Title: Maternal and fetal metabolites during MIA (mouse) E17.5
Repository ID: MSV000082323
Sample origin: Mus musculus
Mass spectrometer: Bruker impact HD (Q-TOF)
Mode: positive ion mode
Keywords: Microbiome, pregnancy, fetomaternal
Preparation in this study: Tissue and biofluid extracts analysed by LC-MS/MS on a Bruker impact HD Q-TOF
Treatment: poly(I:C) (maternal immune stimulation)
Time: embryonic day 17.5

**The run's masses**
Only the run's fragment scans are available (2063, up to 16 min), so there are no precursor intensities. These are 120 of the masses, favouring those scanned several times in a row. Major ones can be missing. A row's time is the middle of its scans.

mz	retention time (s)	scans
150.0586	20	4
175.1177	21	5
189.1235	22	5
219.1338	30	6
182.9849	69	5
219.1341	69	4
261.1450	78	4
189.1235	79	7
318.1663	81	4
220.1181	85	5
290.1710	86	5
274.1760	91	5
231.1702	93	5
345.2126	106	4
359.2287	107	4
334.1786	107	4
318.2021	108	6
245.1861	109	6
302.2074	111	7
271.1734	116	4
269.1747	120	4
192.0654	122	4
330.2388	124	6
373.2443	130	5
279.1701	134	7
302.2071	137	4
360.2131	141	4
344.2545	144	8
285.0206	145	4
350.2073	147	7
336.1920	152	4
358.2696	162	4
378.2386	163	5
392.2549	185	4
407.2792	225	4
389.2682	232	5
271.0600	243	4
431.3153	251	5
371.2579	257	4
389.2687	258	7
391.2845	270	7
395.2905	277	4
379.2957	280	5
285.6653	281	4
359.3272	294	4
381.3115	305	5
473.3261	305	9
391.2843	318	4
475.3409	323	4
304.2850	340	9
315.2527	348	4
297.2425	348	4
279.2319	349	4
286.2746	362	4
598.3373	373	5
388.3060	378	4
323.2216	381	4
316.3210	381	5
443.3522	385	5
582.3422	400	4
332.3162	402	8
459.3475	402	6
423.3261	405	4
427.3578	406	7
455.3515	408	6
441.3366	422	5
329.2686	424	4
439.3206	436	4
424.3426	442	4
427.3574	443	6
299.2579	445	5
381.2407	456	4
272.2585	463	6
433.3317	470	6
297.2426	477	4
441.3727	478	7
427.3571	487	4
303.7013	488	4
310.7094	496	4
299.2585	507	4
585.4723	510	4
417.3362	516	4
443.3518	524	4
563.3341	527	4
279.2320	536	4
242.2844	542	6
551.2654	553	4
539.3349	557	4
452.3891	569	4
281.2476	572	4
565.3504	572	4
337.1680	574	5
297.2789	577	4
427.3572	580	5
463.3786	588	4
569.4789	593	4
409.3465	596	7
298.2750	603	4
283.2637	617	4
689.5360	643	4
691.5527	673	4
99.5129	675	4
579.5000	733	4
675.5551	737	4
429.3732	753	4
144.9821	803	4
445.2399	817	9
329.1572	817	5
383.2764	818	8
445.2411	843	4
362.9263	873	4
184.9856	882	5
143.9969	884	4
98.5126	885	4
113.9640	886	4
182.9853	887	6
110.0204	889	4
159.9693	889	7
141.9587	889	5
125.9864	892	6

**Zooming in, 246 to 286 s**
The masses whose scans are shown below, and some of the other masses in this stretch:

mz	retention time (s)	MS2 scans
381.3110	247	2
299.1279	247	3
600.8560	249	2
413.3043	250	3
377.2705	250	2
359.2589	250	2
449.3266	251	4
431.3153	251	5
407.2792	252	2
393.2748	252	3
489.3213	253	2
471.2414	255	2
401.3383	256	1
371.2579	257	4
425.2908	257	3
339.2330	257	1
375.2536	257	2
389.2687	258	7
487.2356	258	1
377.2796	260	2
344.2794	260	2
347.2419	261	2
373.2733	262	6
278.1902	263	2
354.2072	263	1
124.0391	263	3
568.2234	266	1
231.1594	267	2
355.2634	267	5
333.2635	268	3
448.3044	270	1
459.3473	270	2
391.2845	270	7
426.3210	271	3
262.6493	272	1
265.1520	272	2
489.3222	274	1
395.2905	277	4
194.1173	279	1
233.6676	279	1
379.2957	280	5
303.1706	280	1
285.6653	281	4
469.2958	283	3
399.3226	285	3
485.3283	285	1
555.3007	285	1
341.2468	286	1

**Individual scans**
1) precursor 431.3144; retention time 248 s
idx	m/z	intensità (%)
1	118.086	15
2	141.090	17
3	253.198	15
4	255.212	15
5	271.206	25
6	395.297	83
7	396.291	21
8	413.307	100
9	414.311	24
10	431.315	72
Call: The ion is C27H43O4+.
Fragment ions: m/z 431.315 C27H43O4+ (precursor); m/z 413.307 C27H41O3+ (loss of H2O); m/z 395.297 C27H39O2+ (loss of 2 H2O); m/z 271.206 C19H27O+; m/z 255.212 C19H27+; m/z 141.090 C8H13O2+

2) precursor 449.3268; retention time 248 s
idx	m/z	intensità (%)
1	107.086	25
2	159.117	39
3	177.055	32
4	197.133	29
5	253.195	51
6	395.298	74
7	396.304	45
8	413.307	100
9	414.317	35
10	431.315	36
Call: The ion is C27H45O5+.
Fragment ions: m/z 431.315 C27H43O4+ (loss of H2O); m/z 413.307 C27H41O3+ (loss of 2 H2O); m/z 395.298 C27H39O2+ (loss of 3 H2O); m/z 197.133 C15H17+; m/z 177.055 C10H9O3+; m/z 159.117 C12H15+; m/z 107.086 C8H11+

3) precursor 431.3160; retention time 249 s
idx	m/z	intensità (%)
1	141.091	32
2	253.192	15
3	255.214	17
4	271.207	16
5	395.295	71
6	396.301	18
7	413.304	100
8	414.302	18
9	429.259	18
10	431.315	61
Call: The ion is C27H43O4+.
Fragment ions: m/z 431.315 C27H43O4+ (precursor); m/z 413.304 C27H41O3+ (loss of H2O); m/z 395.295 C27H39O2+ (loss of 2 H2O); m/z 271.207 C19H27O+; m/z 141.091 C8H13O2+

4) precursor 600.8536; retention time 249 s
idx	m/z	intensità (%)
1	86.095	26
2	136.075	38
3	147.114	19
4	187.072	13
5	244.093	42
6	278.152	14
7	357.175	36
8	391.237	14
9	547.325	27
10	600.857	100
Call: By mass alone: 86.095 C5H12N+.

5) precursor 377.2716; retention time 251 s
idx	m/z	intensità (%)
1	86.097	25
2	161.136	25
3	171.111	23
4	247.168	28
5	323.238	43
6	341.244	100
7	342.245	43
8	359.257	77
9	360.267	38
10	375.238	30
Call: Losses from the precursor: 3 H2O to 323.238. By mass alone: 86.097 C5H12N+.

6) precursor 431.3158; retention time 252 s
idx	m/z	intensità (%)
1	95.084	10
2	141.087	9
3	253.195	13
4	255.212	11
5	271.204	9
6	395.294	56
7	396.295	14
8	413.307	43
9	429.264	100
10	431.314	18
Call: The ion is C27H43O4+.
Fragment ions: m/z 431.314 C27H43O4+ (precursor); m/z 413.307 C27H41O3+ (loss of H2O); m/z 395.294 C27H39O2+ (loss of 2 H2O); m/z 271.204 C19H27O+; m/z 255.212 C19H27+; m/z 253.195 C19H25+

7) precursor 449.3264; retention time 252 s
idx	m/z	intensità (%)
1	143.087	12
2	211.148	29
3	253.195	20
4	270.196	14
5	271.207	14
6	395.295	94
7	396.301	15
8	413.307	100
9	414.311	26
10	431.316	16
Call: The ion is C27H45O5+. Class: Steroids and steroid derivatives.
Fragment ions: m/z 431.316 C27H43O4+ (loss of H2O); m/z 413.307 C27H41O3+ (loss of 2 H2O); m/z 395.295 C27H39O2+ (loss of 3 H2O); m/z 271.207 C19H27O+; m/z 211.148 C16H19+; m/z 143.087 C11H11+

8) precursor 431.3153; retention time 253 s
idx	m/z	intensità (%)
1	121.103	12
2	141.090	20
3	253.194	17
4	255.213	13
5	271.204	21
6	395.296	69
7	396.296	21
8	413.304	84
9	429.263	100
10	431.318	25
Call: The ion is C27H43O4+.
Fragment ions: m/z 431.318 C27H43O4+ (precursor); m/z 413.304 C27H41O3+ (loss of H2O); m/z 395.296 C27H39O2+ (loss of 2 H2O); m/z 271.204 C19H27O+; m/z 253.194 C19H25+

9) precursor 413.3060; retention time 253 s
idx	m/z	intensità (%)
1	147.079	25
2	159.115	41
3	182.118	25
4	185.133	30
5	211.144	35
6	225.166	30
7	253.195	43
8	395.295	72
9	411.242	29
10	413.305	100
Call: Ion C27H41O3+, likely [M+H]+ of C27H40O3; structure open.

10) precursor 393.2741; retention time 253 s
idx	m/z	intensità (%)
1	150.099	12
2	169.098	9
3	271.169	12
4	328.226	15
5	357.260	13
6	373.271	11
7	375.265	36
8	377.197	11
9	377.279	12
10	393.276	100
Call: Losses from the precursor: H2O to 375.265.

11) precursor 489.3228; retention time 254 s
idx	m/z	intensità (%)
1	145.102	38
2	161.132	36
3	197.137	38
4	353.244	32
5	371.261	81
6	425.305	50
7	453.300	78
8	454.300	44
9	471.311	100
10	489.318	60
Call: Losses from the precursor: H2O to 471.311, 2 H2O to 453.300, CH2O2 + H2O to 425.305. By mass alone: 145.102 C11H13+.

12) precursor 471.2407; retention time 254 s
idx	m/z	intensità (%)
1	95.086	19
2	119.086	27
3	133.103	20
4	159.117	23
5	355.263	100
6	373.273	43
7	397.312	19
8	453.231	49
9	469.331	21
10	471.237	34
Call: Best ion formula, uncertain: C24H39O7S+. Much of the strong signal is not assigned to this ion.

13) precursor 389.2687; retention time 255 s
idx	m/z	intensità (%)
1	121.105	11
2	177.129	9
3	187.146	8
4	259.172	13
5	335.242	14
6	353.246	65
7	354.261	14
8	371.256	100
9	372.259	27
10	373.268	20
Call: Ion C24H37O4+, likely [M+H]+ of C24H36O4; structure open. Class: Steroids and steroid derivatives.
Ranked candidates for C24H36O4 [M+H]+: 8% 3,12-Diketocholanic acid, CC(CCC(=O)O)C1CCC2C3CCC4CC(=O)CCC4(C)C3CC(=O)C12C; 8% 3beta-Hydroxy-11-oxo-5beta-chol-8-en-24-oic Acid, CC(CCC(=O)O)C1CCC2C3=C(C(=O)CC21C)C1(C)CCC(O)CC1CC3; 5% 3alpha-Hydroxy-15-oxo-5beta-chol-8-en-24-oic Acid, CC(CCC(=O)O)C1CC(=O)C2C3=C(CCC21C)C1(C)CCC(O)CC1CC3; 4% 7alpha-hydroxy-3-oxochol-4-en-24-oate, CC(CCC(=O)O)C1CCC2C3C(O)CC4=CC(=O)CCC4(C)C3CCC12C; 4% 7,12-Dioxo-5beta-cholan-24-oic acid, CC(CCC(=O)O)C1CCC2C3C(=O)CC4CCCCC4(C)C3CC(=O)C12C; 71% not listed
Fragment ions: m/z 371.256 C24H35O3+ (loss of H2O); m/z 353.246 C24H33O2+ (loss of 2 H2O); m/z 259.172 C17H23O2+; m/z 177.129 C12H17O+

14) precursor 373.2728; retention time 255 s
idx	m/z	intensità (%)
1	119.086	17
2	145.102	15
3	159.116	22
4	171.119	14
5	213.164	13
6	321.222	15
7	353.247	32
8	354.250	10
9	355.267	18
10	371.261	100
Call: Best ion formula, uncertain: C24H37O3+.

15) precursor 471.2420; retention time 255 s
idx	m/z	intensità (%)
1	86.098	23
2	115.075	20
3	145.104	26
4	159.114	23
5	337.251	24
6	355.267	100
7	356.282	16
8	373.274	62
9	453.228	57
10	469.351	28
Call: No confident match or formula.

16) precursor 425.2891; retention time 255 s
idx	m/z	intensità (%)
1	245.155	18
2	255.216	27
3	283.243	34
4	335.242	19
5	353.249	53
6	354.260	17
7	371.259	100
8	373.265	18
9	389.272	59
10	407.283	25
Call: Ion C24H41O6+, likely [M+H]+ of C24H40O6; structure open. Class: Steroids and steroid derivatives.
Ranked candidates for C24H40O6 [M+H]+: 10% CC(CCC(=O)O)C1CCC2C3C(O)C(O)C4CC(O)CCC4(C)C3CC(O)C12C; 6% CC(CCC(=O)O)C1CCC2C3C(O)CC4CCC(O)C(O)C4(C)C3CC(O)C12C; 3% CC(CCC(=O)O)C1CCC2C3C(O)CC4C(O)CC(O)CC4(C)C3CC(O)C12C; 81% not listed
Fragment ions: m/z 407.283 C24H39O5+ (loss of H2O); m/z 389.272 C24H37O4+ (loss of 2 H2O); m/z 371.259 C24H35O3+ (loss of 3 H2O); m/z 353.249 C24H33O2+; m/z 335.242 C17H35O6+ (loss of C7H6); m/z 283.243 C21H31+

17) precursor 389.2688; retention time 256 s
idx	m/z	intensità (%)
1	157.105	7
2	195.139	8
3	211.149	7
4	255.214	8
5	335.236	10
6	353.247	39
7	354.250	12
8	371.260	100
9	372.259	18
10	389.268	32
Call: Comes out with scan 16, and together they fit one molecule, C24H40O6, as [M+H]+ there and [M+H-2H2O]+ here. That would make the ion C24H37O4+.
Ranked candidates for C24H36O4 [M+H]+: 22% 3,12-Diketocholanic acid, CC(CCC(=O)O)C1CCC2C3CCC4CC(=O)CCC4(C)C3CC(=O)C12C; 4% 3,11-Dioxo-5beta-cholan-24-oic Acid, CC(CCC(=O)O)C1CCC2C3CCC4CC(=O)CCC4(C)C3C(=O)CC12C; 4% 3beta-Hydroxy-7-oxochol-5-en-24-oic Acid, CC(CCC(=O)O)C1CCC2C3C(=O)C=C4CC(O)CCC4(C)C3CCC12C; 70% not listed
Fragment ions: m/z 389.268 C24H37O4+ (precursor); m/z 371.260 C24H35O3+ (loss of H2O); m/z 353.247 C24H33O2+ (loss of 2 H2O); m/z 335.236 C24H31O+ (loss of 3 H2O); m/z 211.149 C16H19+; m/z 195.139 C12H19O2+

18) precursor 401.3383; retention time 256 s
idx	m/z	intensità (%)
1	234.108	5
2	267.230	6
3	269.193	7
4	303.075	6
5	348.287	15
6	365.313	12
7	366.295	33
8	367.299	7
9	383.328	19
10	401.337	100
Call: Losses from the precursor: H2O to 383.328.

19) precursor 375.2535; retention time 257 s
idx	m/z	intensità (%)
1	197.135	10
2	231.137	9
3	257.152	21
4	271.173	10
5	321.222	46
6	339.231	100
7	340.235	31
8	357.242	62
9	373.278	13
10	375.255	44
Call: The ion is C23H35O4+.
Ranked candidates for C23H34O4 [M+H]+: 5% Digitoxigenin, CC12CCC(O)CC1CCC1C2CCC2(C)C(C3=CC(=O)OC3)CCC12O; 4% CC12CCC(O)CC1CCC1C2CC(O)C2(C)C(C3=CC(=O)OC3)CCC12; 4% CC12CCC(O)CC1CCC1(O)C2CCC2(C)C(C3=CC(=O)OC3)CCC21; 4% CC(CC(=O)O)C1CCC2C3C(=O)CC4CC(=O)CCC4(C)C3CCC12C; 4% Calcitroate, C=C1C(=CC=C2CCCC3(C)C2CCC3C(C)CC(=O)O)CC(O)CC1O; 79% not listed
Fragment ions: m/z 375.255 C23H35O4+ (precursor); m/z 357.242 C23H33O3+ (loss of H2O); m/z 339.231 C23H31O2+ (loss of 2 H2O); m/z 321.222 C23H29O+ (loss of 3 H2O); m/z 231.137 C15H19O2+

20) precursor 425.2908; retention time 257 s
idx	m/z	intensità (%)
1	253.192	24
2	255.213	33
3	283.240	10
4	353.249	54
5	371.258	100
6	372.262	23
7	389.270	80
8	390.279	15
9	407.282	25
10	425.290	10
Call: Ion C24H41O6+, likely [M+H]+ of C24H40O6; structure open. Class: Steroids and steroid derivatives.
Fragment ions: m/z 425.290 C24H41O6+ (precursor); m/z 407.282 C24H39O5+ (loss of H2O); m/z 389.270 C24H37O4+ (loss of 2 H2O); m/z 371.258 C24H35O3+ (loss of 3 H2O); m/z 353.249 C24H33O2+; m/z 283.240 C21H31+

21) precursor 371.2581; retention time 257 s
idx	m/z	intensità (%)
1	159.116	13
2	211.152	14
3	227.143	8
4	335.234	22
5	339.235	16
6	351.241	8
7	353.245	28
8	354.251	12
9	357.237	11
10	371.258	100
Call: Elutes with scan 13, and the two masses fit one molecule, C24H36O4, as [M+H]+ there and [M+H-H2O]+ here. The ion is then C24H35O3+.

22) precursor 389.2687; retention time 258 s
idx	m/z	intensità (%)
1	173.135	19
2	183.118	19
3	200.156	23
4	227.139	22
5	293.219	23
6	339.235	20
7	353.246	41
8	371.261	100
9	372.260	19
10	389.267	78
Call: Comes out with scan 16, and together they fit one molecule, C24H40O6, as [M+H]+ there and [M+H-2H2O]+ here. The ion is then C24H37O4+.

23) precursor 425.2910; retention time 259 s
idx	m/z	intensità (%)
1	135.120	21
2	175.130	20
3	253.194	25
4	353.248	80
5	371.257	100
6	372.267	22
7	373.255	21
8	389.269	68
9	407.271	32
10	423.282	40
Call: The ion is C24H41O6+. Much of the strong signal is not assigned to this ion.

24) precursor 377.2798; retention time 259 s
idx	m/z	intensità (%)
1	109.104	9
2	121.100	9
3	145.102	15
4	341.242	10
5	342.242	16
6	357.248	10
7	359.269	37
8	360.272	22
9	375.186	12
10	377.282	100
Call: Best ion formula, uncertain: C22H37N2O3+.

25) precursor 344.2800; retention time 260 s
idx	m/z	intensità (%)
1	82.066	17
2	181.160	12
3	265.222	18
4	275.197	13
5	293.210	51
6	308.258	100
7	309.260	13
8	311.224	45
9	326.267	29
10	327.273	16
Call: The ion is C19H38NO4+.

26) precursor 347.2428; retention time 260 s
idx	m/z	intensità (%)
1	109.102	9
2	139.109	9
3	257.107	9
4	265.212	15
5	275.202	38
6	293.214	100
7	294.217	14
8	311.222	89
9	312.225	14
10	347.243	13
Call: Ion C18H35O6+, likely [M+H]+ of C18H34O6; structure open. A better scan would help confirm this.
Ranked candidates for C18H34O6 [M+H]+: 31% Phloionic acid, O=C(O)CCCCCCCC(O)C(O)CCCCCCCC(=O)O; 4% CCCCCC(O)C(O)C1OC1C(O)CCCCCCCC(=O)O; 65% not listed
Fragment ions: m/z 347.243 C18H35O6+ (precursor); m/z 311.222 C18H31O4+ (loss of 2 H2O); m/z 293.214 C18H29O3+ (loss of 3 H2O); m/z 275.202 C18H27O2+; m/z 109.102 C8H13+

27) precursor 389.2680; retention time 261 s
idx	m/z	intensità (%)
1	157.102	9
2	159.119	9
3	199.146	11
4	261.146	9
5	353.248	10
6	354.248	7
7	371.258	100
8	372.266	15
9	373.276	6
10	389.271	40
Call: Appears at about the same time as scan 16, and together they fit one molecule, C24H40O6, as [M+H]+ there and [M+H-2H2O]+ here. The ion is then C24H37O4+.
Fragment ions: m/z 389.271 C24H37O4+ (precursor); m/z 371.258 C24H35O3+ (loss of H2O); m/z 353.248 C24H33O2+ (loss of 2 H2O); m/z 157.102 C12H13+

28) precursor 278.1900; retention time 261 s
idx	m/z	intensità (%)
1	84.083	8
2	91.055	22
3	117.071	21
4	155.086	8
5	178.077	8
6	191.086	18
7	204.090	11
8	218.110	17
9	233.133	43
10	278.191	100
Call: The ion is C20H24N+. Class: Dibenzocycloheptenes.
Fragment ions: m/z 278.191 C20H24N+ (precursor); m/z 233.133 C18H17+ (loss of C2H7N); m/z 191.086 C15H11+ (loss of C5H13N); m/z 155.086 C12H11+; m/z 117.071 C9H9+; m/z 91.055 C7H7+

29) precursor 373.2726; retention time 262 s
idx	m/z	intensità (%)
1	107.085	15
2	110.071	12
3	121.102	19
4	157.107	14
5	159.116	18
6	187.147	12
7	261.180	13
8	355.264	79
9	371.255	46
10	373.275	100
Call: Best ion formula, uncertain: C24H37O3+. Class: Steroids and steroid derivatives.
Fragment ions: m/z 373.275 C24H37O3+ (precursor); m/z 355.264 C24H35O2+ (loss of H2O); m/z 187.147 C14H19+; m/z 159.116 C12H15+; m/z 121.102 C9H13+; m/z 107.085 C8H11+

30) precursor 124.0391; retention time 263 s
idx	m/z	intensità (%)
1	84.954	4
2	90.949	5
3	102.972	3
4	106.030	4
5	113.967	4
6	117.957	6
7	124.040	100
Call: Ion C6H6NO2+, likely [M+H]+ of C6H5NO2; structure open.

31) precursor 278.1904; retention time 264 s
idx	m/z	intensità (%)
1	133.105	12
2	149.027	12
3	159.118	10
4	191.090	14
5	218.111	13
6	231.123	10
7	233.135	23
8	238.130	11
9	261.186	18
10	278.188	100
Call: The ion is C20H24N+.

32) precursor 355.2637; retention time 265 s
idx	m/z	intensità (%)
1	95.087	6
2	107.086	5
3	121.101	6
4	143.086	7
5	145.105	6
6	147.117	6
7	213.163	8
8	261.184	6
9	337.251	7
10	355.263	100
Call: Best ion formula, uncertain: C24H35O2+.

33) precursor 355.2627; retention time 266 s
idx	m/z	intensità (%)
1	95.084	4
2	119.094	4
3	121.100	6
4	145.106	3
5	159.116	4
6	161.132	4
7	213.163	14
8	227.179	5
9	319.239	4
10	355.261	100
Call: The ion is C24H35O2+. May be an in-source fragment.

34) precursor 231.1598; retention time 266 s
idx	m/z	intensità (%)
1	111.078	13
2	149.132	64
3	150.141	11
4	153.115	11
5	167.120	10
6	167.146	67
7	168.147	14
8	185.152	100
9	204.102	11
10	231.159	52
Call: The ion is C12H23O4+. A better scan would help confirm this.

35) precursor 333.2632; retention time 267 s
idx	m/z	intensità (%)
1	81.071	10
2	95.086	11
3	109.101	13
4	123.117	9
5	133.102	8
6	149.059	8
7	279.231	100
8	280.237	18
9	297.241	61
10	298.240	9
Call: Ion C18H37O5+, likely [M+H]+ of C18H36O5; structure open. Class: Fatty Acyls.
Fragment ions: m/z 297.241 C18H33O3+ (loss of 2 H2O); m/z 279.231 C18H31O2+ (loss of 3 H2O); m/z 133.102 C10H13+; m/z 123.117 C9H15+; m/z 109.101 C8H13+; m/z 95.086 C7H11+; m/z 81.071 C6H9+

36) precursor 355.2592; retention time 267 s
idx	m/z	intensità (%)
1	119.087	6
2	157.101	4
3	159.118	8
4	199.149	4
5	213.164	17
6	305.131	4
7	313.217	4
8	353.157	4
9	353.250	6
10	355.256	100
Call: By mass alone: 159.118 C12H15+, 119.087 C9H11+.

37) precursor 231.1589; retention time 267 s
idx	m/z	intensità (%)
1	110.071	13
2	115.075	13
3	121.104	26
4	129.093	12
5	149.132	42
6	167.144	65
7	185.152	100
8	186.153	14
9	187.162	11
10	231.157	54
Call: Losses from the precursor: CH2O2 + H2O to 167.144. By mass alone: 167.144 C11H19O+.

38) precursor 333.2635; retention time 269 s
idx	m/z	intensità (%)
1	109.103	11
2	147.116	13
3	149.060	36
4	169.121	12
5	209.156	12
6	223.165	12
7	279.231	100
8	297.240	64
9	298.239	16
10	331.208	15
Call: Ion C18H37O5+, likely [M+H]+ of C18H36O5; structure open.

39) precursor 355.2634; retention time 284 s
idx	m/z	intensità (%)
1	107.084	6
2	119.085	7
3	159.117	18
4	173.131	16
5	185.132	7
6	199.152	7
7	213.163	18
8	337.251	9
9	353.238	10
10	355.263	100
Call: The ion is C24H35O2+.

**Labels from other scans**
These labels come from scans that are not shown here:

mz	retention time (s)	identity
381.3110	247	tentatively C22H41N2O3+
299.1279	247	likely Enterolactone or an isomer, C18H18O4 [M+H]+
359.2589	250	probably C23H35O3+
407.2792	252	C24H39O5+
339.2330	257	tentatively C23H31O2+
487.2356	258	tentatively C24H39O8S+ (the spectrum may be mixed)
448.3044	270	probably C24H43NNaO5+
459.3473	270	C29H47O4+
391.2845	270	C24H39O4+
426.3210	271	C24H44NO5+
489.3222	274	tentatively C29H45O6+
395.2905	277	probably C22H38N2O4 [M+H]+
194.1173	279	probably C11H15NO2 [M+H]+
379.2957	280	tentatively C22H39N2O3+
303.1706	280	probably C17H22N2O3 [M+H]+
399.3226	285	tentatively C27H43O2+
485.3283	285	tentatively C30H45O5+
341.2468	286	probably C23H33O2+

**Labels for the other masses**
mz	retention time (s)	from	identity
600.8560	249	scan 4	unknown
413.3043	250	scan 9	probably C27H40O3 [M+H]+
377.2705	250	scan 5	unknown
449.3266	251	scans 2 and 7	C27H45O5+
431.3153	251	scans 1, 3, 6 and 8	C27H43O4+
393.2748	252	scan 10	unknown
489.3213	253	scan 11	unknown
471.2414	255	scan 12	tentatively C24H39O7S+ (the spectrum may be mixed)
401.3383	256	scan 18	unknown
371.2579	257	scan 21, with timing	probably [M+H-H2O]+ of the molecule that gives 389.2687 (C24H36O4)
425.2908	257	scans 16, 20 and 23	probably C24H40O6 [M+H]+
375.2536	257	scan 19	C23H35O4+
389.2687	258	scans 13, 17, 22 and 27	probably C24H36O4 [M+H]+
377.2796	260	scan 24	tentatively C22H37N2O3+
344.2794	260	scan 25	probably C19H38NO4+
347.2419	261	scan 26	probably C18H34O6 [M+H]+
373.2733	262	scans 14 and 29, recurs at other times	tentatively C24H37O3+ (perhaps background, or a peak's tail)
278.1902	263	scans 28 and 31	C20H24N+
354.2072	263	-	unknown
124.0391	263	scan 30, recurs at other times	probably C6H5NO2 [M+H]+ (perhaps background, or a peak's tail)
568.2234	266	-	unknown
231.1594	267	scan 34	probably C12H23O4+
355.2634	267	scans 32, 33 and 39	tentatively C24H35O2+
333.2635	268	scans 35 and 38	probably C18H36O5 [M+H]+
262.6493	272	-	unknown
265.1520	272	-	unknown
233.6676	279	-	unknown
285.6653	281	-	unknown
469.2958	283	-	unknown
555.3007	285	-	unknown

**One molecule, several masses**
- At 258 s, 2 masses probably come from one molecule, C24H36O4: 389.2687 [M+H]+ and 371.2579 [M+H-H2O]+.